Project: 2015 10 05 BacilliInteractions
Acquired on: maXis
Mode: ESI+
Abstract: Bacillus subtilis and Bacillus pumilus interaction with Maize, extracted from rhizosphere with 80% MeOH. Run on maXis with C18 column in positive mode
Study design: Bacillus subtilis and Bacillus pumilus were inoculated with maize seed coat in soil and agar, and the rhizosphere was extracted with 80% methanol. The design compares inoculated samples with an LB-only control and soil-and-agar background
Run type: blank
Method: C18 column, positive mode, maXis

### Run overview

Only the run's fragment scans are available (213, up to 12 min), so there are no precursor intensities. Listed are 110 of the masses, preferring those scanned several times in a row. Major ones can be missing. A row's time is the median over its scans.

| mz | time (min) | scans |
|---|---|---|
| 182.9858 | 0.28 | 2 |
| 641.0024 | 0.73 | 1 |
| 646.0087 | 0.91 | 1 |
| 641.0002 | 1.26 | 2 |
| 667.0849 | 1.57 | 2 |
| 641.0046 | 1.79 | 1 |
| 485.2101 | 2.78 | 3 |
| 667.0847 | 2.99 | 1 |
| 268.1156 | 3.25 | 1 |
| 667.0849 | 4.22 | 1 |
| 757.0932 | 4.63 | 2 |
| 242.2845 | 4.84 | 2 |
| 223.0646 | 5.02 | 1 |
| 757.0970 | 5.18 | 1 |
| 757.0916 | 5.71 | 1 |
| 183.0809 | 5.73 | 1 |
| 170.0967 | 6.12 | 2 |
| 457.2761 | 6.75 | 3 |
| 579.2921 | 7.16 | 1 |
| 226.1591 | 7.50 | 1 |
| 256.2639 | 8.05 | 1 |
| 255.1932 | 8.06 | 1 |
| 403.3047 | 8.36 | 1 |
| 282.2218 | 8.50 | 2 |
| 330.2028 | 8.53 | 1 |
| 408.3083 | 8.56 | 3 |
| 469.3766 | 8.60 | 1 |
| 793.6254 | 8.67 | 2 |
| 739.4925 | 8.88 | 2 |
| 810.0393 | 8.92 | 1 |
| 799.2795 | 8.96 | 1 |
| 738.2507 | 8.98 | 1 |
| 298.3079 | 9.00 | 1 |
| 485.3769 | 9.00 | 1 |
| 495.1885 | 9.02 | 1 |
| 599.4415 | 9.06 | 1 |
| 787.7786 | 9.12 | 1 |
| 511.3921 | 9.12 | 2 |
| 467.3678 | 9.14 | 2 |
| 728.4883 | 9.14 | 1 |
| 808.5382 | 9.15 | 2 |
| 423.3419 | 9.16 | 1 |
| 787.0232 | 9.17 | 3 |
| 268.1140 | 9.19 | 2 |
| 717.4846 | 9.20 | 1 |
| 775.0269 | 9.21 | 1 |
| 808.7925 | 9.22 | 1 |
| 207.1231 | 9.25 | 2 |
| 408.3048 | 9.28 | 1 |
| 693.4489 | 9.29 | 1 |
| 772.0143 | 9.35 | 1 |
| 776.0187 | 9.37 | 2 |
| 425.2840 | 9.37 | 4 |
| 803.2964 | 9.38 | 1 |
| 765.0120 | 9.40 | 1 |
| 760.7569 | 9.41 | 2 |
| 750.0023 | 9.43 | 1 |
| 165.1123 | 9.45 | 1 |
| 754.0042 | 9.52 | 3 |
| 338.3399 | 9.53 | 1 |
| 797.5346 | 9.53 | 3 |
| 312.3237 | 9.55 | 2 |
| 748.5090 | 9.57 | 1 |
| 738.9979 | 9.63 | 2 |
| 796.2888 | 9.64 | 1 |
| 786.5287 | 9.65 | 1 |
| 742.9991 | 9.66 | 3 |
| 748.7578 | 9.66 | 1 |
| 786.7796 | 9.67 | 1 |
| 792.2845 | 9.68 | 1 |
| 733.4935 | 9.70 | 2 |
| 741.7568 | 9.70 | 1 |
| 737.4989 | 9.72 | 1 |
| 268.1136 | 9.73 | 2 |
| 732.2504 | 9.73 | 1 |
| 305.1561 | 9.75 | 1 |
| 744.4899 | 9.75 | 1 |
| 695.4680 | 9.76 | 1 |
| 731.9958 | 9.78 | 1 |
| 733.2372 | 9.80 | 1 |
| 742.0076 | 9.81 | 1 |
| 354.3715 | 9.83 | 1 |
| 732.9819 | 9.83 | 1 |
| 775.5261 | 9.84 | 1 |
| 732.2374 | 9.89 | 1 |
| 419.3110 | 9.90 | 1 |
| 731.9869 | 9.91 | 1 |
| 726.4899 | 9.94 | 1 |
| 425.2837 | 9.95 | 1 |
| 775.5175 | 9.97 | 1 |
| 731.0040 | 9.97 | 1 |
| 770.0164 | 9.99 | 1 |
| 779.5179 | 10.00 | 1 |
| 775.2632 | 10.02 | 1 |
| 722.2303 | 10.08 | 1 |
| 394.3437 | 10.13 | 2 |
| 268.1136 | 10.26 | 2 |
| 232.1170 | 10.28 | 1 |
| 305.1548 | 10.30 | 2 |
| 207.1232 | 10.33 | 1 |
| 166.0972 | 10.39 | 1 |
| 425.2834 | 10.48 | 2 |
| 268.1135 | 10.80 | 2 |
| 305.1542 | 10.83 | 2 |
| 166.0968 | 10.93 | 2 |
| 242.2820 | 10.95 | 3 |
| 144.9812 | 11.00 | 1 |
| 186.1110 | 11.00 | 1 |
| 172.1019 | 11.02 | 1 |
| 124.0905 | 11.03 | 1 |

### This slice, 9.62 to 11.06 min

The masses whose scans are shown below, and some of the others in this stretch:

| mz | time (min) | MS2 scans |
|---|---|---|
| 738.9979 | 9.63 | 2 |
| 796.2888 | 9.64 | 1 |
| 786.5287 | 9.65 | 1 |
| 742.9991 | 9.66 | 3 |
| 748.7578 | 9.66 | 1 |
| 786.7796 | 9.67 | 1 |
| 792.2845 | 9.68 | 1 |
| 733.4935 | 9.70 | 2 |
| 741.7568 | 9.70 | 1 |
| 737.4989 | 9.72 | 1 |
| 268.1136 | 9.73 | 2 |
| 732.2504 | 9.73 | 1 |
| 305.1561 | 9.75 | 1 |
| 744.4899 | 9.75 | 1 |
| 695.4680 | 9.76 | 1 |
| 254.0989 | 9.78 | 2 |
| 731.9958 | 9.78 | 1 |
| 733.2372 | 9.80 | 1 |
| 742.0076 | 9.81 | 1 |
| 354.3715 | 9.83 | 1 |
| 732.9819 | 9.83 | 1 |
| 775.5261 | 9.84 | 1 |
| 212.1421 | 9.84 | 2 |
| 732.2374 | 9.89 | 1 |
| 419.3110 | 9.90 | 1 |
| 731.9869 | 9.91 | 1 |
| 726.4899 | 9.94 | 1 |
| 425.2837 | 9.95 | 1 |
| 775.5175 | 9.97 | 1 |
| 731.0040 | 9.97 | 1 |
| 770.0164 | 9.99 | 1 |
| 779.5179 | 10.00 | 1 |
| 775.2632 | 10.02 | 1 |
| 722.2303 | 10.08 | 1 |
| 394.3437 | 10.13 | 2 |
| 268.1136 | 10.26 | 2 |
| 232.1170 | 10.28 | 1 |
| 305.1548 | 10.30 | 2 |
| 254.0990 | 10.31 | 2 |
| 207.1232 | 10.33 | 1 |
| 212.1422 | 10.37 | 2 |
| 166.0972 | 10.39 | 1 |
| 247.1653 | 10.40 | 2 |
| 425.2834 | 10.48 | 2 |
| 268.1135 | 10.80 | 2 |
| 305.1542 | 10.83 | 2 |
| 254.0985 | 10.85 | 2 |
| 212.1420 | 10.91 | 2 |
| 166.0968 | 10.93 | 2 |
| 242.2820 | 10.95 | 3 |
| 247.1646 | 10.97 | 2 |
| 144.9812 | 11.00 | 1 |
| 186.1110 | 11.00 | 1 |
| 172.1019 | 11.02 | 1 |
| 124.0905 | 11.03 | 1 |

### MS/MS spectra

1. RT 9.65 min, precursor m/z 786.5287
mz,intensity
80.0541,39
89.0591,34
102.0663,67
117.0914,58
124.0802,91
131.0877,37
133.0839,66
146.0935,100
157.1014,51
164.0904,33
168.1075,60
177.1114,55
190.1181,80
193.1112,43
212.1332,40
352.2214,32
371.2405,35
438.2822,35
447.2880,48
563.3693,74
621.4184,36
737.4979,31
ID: Small ions: 157.1014 C12H13+, 89.0591 C4H9O2+. Possible markers: 89.0591 (polyethylene glycol unit). No confident formula. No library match.

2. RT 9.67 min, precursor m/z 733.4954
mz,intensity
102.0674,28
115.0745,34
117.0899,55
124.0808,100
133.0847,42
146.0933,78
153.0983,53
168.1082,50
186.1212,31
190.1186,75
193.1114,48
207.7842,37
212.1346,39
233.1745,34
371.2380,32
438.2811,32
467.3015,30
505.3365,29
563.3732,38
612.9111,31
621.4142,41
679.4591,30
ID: No confident formula. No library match.

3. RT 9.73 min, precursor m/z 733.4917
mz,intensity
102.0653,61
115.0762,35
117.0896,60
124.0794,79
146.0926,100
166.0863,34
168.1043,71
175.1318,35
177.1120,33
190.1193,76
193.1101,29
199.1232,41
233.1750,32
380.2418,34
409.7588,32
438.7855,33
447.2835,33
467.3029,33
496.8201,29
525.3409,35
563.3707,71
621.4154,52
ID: Small ions: 102.0653 C3H8N3O+. No confident formula. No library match.

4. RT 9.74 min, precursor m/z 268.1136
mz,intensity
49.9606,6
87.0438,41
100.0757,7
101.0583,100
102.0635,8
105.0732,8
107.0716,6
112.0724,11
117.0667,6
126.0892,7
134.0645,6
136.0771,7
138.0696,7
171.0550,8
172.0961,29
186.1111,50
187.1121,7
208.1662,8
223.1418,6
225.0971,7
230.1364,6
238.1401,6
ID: Small ions: 136.0771 C8H10NO+, 87.0438 C4H7O2+. No confident formula. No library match.

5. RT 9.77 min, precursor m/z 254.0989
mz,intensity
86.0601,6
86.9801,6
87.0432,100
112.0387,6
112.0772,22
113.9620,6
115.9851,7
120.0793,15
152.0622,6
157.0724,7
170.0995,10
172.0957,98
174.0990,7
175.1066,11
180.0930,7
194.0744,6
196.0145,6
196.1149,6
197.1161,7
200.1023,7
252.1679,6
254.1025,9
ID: Small ions: 87.0432 C4H7O2+, 86.0601 C4H8NO+. No confident formula. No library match.

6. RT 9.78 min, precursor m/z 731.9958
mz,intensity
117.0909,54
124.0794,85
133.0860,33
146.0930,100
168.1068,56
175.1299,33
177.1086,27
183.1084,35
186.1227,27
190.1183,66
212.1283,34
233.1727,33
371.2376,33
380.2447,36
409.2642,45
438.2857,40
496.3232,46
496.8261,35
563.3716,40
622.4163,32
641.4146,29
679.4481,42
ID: No confident formula. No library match.

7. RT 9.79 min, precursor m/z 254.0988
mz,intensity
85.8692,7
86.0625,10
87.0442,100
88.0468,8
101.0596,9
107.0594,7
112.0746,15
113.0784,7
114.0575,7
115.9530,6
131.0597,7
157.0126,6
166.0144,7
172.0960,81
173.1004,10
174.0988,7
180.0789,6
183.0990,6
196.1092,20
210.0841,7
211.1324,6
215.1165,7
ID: Small ions: 87.0442 C4H7O2+. No confident formula. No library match.

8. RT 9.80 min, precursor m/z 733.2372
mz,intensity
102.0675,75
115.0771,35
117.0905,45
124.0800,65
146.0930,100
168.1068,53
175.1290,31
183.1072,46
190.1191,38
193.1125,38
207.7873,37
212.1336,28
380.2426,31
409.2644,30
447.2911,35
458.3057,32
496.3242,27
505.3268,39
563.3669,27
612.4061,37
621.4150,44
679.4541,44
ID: No confident formula. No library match.

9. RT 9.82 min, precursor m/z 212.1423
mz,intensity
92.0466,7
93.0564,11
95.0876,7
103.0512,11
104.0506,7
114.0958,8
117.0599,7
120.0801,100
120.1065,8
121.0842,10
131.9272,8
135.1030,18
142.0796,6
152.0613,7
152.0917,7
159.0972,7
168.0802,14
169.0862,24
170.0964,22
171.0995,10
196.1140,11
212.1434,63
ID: C15H18N+; most likely C15H17N as [M+H]+. No structure assigned.
Candidates for C15H17N [M+H]+, with the chance of each: N-phenyl-4-propan-2-ylaniline, CC(C)c1ccc(Nc2ccccc2)cc1 0.22; N-phenyl-3-propan-2-ylaniline, CC(C)c1cccc(Nc2ccccc2)c1 0.09; not listed 0.69
Fragment ions: 104.0506 C7H6N+; 120.0801 C8H10N+ loss of C7H8; 168.0802 C12H10N+ loss of C3H8; 170.0964 C12H12N+ loss of C3H6; 196.1140 C14H14N+ loss of CH4; 212.1434 precursor

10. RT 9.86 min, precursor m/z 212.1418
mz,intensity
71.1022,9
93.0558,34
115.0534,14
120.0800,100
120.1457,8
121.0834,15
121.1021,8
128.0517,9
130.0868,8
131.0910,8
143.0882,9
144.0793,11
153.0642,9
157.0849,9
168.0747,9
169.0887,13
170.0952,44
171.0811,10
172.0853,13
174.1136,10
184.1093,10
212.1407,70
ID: Mass differences fit C3H6 to 170.0952, C5H8 to 144.0793. Small ions: 121.1021 C9H13+. No confident formula. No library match.

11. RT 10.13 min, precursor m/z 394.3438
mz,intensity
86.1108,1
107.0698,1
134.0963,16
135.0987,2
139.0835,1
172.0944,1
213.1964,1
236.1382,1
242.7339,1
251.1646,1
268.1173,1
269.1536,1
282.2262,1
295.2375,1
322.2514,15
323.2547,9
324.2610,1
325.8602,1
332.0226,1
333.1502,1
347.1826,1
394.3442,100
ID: Tentatively DODPA, CC(C)(C)CC(C)(C)c1ccc(Nc2ccc(C(C)(C)CC(C)(C)C)cc2)cc1 or a related isomer (C28H43N, [M+H]+). This scan alone may not settle the call.
Candidates for C28H43N [M+H]+, with the chance of each: DODPA, CC(C)(C)CC(C)(C)c1ccc(Nc2ccc(C(C)(C)CC(C)(C)C)cc2)cc1 0.20; not listed 0.80
Fragment ions: 134.0963 C9H12N+; 322.2514 C23H32N+ loss of C5H12; 394.3442 precursor

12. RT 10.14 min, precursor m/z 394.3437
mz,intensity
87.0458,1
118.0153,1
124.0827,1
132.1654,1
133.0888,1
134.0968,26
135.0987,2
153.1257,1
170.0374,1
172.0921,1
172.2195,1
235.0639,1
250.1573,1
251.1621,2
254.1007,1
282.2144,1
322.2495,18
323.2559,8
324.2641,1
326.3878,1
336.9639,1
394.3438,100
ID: Composition C28H44N+; not identified further. This scan alone may not settle the call.

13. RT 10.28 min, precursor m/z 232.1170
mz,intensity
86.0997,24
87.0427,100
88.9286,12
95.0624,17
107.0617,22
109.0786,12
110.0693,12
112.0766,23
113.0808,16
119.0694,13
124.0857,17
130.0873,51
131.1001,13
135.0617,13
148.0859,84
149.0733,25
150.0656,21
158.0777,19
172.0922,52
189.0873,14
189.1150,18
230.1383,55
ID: Best ion formula, uncertain: C10H18NO5+. Some main peaks are unassigned, so the spectrum may be mixed.

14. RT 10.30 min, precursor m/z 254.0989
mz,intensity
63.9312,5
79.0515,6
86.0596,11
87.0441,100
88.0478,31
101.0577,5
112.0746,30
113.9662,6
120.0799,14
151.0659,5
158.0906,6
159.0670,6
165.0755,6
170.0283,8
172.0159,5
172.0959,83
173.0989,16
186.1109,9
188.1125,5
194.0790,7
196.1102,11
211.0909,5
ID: Small ions: 87.0441 C4H7O2+, 86.0596 C4H8NO+. No confident formula. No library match.

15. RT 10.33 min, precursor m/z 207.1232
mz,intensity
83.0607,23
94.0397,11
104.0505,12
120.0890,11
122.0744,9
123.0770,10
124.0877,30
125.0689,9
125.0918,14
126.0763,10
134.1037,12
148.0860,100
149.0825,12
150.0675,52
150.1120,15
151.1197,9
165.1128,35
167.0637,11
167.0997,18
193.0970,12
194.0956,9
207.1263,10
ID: Best ion formula, uncertain: C10H15N4O+. This scan alone may not settle the call.
Fragment ions: 83.0607 C4H7N2+; 94.0397 C4H4N3+; 104.0505 C7H6N+; 124.0877 C6H10N3+ loss of C4H5NO; 148.0860 C8H10N3+ loss of C2H5NO; 149.0825 C7H9N4+ loss of C3H6O; 150.0675 C7H8N3O+ loss of C3H7N; 165.1128 C8H13N4+ loss of C2H2O; 207.1263 precursor

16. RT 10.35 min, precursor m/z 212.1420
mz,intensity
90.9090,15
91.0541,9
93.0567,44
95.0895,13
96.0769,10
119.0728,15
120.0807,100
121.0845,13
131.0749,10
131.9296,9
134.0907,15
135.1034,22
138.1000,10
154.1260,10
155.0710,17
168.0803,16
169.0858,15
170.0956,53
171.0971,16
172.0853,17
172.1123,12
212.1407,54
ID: Mass differences fit C3H6 to 170.0956. Candidate ion formulas, none certain: C15H18N+ 0.62. If right, neutral C15H17N, [M+H]+. If C15H18N+: assigned ions: 172.1123 C12H14N+, 170.0956 C12H12N+, 168.0803 C12H10N+, 120.0807 C8H10N+, 91.0541 C7H7+. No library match.

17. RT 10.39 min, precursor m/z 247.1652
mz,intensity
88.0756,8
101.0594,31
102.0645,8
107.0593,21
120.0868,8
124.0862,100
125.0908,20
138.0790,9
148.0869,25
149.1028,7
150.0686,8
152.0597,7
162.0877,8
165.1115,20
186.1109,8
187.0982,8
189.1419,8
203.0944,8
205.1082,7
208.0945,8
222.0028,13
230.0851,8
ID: Best ion formula, uncertain: C12H19N6+. The call may need more than this one scan.
Fragment ions: 107.0593 C6H7N2+; 124.0862 C6H10N3+; 138.0790 C5H8N5+; 148.0869 C8H10N3+ loss of C4H9N3; 187.0982 C10H11N4+ loss of C2H8N2

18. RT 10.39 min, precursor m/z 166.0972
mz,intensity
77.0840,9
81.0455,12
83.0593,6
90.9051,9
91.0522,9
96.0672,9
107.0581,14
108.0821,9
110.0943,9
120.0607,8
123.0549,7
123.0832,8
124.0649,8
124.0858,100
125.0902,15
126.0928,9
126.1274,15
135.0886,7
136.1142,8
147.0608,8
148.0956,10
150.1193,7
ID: C8H12N3O+; most likely C8H11N3O as [M+H]+. No structure assigned.
Candidates for C8H11N3O [M+H]+, with the chance of each: CC(=O)Nc1ccc(C)c(N)n1 (in silico) 0.06; CC(=O)Nc1nc(N)ccc1C (in silico) 0.04; CC(=O)Nc1cc(C)cc(N)n1 (in silico) 0.03; not listed 0.87
Fragment ions: 81.0455 C4H5N2+ loss of C4H7NO; 83.0593 C4H7N2+ loss of C4H5NO; 108.0821 C7H10N+ loss of CH2N2O; 123.0549 C6H7N2O+ loss of C2H5N; 124.0858 C6H10N3+ loss of C2H2O

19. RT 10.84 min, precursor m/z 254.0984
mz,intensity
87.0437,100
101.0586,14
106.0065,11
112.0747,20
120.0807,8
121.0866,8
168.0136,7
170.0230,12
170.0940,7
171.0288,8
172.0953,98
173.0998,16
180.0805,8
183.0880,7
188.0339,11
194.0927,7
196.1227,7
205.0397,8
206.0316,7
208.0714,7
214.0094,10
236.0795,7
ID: Small ions: 87.0437 C4H7O2+. No confident formula. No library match.

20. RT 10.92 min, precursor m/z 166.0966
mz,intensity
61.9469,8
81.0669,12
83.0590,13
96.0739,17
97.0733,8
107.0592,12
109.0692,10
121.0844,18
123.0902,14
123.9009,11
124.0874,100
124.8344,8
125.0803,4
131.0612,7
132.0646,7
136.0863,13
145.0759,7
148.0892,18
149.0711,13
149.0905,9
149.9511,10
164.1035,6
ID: C8H12N3O+; most likely C8H11N3O as [M+H]+. No structure assigned. This scan alone may not settle the call.
Fragment ions: 107.0592 C6H7N2+ loss of C2H5NO; 124.0874 C6H10N3+ loss of C2H2O; 131.0612 C8H7N2+ loss of H2O + NH3; 136.0863 C7H10N3+ loss of CH2O; 149.0711 C8H9N2O+ loss of NH3

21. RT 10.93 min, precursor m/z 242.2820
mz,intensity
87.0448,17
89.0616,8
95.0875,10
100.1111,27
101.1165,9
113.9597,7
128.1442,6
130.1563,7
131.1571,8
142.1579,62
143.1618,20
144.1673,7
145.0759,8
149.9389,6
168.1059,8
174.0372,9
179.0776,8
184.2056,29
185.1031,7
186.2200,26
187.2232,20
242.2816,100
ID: Mass differences fit C4H8 to 186.2200. Small ions: 142.1579 C9H20N+, 100.1111 C6H14N+. Candidate ion formulas, none certain: C16H36N+ 0.13. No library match.

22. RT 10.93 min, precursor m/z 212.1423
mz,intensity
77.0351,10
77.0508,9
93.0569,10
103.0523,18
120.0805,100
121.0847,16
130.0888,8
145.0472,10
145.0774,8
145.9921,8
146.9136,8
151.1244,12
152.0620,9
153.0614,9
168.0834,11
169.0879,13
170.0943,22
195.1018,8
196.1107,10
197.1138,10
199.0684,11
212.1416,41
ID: Best ion formula, uncertain: C15H18N+.
Candidates for C15H17N [M+H]+, with the chance of each: N-phenyl-4-propan-2-ylaniline, CC(C)c1ccc(Nc2ccccc2)cc1 0.15; not listed 0.85
Fragment ions: 120.0805 C8H10N+ loss of C7H8; 212.1416 precursor

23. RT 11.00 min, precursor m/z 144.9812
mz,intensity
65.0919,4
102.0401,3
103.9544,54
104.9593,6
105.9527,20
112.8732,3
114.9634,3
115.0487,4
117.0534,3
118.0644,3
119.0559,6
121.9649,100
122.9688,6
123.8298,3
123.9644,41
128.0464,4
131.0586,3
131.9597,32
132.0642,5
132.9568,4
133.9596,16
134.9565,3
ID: Likely inorganic or metal-containing ion.

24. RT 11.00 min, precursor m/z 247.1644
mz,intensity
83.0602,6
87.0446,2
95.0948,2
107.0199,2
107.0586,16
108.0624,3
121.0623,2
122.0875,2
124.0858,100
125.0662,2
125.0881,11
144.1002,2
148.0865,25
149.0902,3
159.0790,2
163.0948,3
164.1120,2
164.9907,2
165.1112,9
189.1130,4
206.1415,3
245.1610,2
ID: Best ion formula, uncertain: C11H23N2O4+. This scan alone may not settle the call. Some main peaks are unassigned, so the spectrum may be mixed.

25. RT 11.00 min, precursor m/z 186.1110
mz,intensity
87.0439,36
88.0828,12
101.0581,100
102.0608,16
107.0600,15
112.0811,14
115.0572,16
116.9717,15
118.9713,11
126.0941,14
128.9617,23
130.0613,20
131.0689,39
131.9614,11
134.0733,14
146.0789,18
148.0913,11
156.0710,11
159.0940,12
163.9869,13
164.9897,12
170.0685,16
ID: Best ion formula, uncertain: C9H16NO3+. This scan alone may not settle the call. Some main peaks are unassigned, so the spectrum may be mixed.

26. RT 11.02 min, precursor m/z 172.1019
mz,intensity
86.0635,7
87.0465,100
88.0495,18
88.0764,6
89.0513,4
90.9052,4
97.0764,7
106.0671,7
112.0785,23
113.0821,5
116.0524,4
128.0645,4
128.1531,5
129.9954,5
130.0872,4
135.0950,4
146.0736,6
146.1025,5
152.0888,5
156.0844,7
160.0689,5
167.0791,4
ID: Small ions: 97.0764 C5H9N2+. No confident formula. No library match.

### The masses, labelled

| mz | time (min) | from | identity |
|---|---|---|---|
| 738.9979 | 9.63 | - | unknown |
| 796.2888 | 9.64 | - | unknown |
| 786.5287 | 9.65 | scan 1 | unknown |
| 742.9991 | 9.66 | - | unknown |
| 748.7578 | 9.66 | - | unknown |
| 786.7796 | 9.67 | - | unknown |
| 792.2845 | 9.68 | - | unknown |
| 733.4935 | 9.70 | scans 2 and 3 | unknown |
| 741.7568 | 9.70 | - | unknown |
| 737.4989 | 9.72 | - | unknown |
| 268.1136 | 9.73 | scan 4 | unknown |
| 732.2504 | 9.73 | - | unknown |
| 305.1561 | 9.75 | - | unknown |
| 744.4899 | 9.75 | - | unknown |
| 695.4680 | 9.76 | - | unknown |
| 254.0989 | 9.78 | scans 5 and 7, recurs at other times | unknown (perhaps background, or a peak's tail) |
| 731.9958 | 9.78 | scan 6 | unknown |
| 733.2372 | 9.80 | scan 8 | unknown |
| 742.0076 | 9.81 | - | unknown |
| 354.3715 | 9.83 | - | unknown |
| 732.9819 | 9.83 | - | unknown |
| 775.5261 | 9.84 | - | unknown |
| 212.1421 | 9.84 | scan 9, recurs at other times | probably C15H17N [M+H]+ (perhaps background, or a peak's tail) |
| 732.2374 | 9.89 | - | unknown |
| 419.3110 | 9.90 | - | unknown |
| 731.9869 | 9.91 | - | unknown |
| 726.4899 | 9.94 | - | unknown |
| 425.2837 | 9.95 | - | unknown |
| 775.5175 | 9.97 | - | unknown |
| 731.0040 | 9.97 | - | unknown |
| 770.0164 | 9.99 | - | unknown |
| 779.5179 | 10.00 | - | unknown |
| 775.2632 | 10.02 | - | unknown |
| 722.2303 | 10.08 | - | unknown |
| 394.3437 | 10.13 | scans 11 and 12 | tentatively DODPA or an isomer, C28H43N [M+H]+, usually a lab contaminant |
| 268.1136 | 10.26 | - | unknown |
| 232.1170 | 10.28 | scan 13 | tentatively C10H18NO5+ (the spectrum may be mixed) |
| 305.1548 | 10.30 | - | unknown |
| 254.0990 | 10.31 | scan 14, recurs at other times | unknown (perhaps background, or a peak's tail) |
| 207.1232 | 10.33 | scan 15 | tentatively C10H15N4O+ |
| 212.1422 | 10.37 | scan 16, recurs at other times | unknown (perhaps background, or a peak's tail) |
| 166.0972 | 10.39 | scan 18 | probably C8H11N3O [M+H]+ |
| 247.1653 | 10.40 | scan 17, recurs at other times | tentatively C12H19N6+ (perhaps background, or a peak's tail) |
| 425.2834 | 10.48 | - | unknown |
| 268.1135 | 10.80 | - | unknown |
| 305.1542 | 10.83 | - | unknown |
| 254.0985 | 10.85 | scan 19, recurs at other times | unknown (perhaps background, or a peak's tail) |
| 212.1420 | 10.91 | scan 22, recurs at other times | tentatively C15H18N+ (perhaps background, or a peak's tail) |
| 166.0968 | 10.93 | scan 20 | probably C8H11N3O [M+H]+ |
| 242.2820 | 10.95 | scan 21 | unknown |
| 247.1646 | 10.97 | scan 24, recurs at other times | tentatively C11H23N2O4+ (the spectrum may be mixed) (perhaps background, or a peak's tail) |
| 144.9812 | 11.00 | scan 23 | probably an inorganic or metal-containing ion |
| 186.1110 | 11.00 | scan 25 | tentatively C9H16NO3+ (the spectrum may be mixed) |
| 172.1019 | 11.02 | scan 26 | unknown |
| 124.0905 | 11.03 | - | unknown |